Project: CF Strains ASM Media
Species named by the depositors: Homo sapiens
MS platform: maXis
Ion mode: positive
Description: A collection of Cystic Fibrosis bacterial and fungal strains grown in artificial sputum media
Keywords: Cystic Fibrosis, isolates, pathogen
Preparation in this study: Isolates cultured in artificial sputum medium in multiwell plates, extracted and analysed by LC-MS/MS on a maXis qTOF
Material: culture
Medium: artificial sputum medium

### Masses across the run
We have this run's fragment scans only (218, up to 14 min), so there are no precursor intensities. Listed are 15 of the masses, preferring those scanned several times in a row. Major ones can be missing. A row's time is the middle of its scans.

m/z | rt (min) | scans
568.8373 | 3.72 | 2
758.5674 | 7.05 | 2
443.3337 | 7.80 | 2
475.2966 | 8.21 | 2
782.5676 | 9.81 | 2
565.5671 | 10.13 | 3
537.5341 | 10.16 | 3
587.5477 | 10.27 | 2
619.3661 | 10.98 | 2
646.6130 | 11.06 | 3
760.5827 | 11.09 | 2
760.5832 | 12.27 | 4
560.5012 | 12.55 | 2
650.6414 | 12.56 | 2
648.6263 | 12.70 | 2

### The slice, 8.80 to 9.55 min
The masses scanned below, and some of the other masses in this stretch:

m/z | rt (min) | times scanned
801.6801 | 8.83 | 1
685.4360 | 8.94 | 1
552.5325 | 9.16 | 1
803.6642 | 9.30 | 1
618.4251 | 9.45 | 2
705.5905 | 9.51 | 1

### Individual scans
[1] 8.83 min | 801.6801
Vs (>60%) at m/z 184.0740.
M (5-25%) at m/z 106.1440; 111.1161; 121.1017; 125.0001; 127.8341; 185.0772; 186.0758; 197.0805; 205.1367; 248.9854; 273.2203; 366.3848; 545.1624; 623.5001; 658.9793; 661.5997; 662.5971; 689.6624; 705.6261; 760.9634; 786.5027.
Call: sphingomyelin; SM 41:1;O2; C46H93N2O6P; [M+H]+.
Peaks:
  m/z 689.6624 C42H90O4P+
  m/z 273.2203 C19H29O+
  m/z 184.0740 C5H15NO4P+
  m/z 125.0001 C2H6O4P+
  m/z 121.1017 C9H13+
  m/z 111.1161 C8H15+

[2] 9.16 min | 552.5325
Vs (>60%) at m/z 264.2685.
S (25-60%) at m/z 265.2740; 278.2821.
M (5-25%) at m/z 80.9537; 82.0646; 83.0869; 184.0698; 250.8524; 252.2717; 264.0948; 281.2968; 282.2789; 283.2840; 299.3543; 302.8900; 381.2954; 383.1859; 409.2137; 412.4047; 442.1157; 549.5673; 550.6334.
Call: The fragments point to ceramide: Cer 18:1;O2/17:0, C35H69NO3, [M+H]+.
Peaks:
  m/z 282.2789 C18H36NO+
  m/z 278.2821 C19H36N+
  m/z 264.2685 C18H34N+
  m/z 82.0646 C5H8N+

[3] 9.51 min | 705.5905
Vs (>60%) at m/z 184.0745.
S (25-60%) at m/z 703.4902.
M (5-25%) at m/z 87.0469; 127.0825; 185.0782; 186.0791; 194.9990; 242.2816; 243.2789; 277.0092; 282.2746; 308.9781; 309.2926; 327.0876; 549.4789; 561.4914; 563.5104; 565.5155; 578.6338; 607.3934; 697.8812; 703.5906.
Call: [M+H]+ of SM 34:0;O2, C39H81N2O6P (rule-based lipid annotation).
Peaks:
  m/z 549.4789 C30H66N2O4P+
  m/z 309.2926 C19H37N2O+
  m/z 243.2789 C15H35N2+

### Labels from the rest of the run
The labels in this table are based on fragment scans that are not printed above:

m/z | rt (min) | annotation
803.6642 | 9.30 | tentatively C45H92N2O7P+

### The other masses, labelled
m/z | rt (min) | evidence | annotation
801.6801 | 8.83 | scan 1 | SM 41:1;O2, C46H93N2O6P [M+H]+
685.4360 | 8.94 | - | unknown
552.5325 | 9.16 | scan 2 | Cer 18:1;O2/17:0, C35H69NO3 [M+H]+
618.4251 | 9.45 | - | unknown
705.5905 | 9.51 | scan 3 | SM 34:0;O2, C39H81N2O6P [M+H]+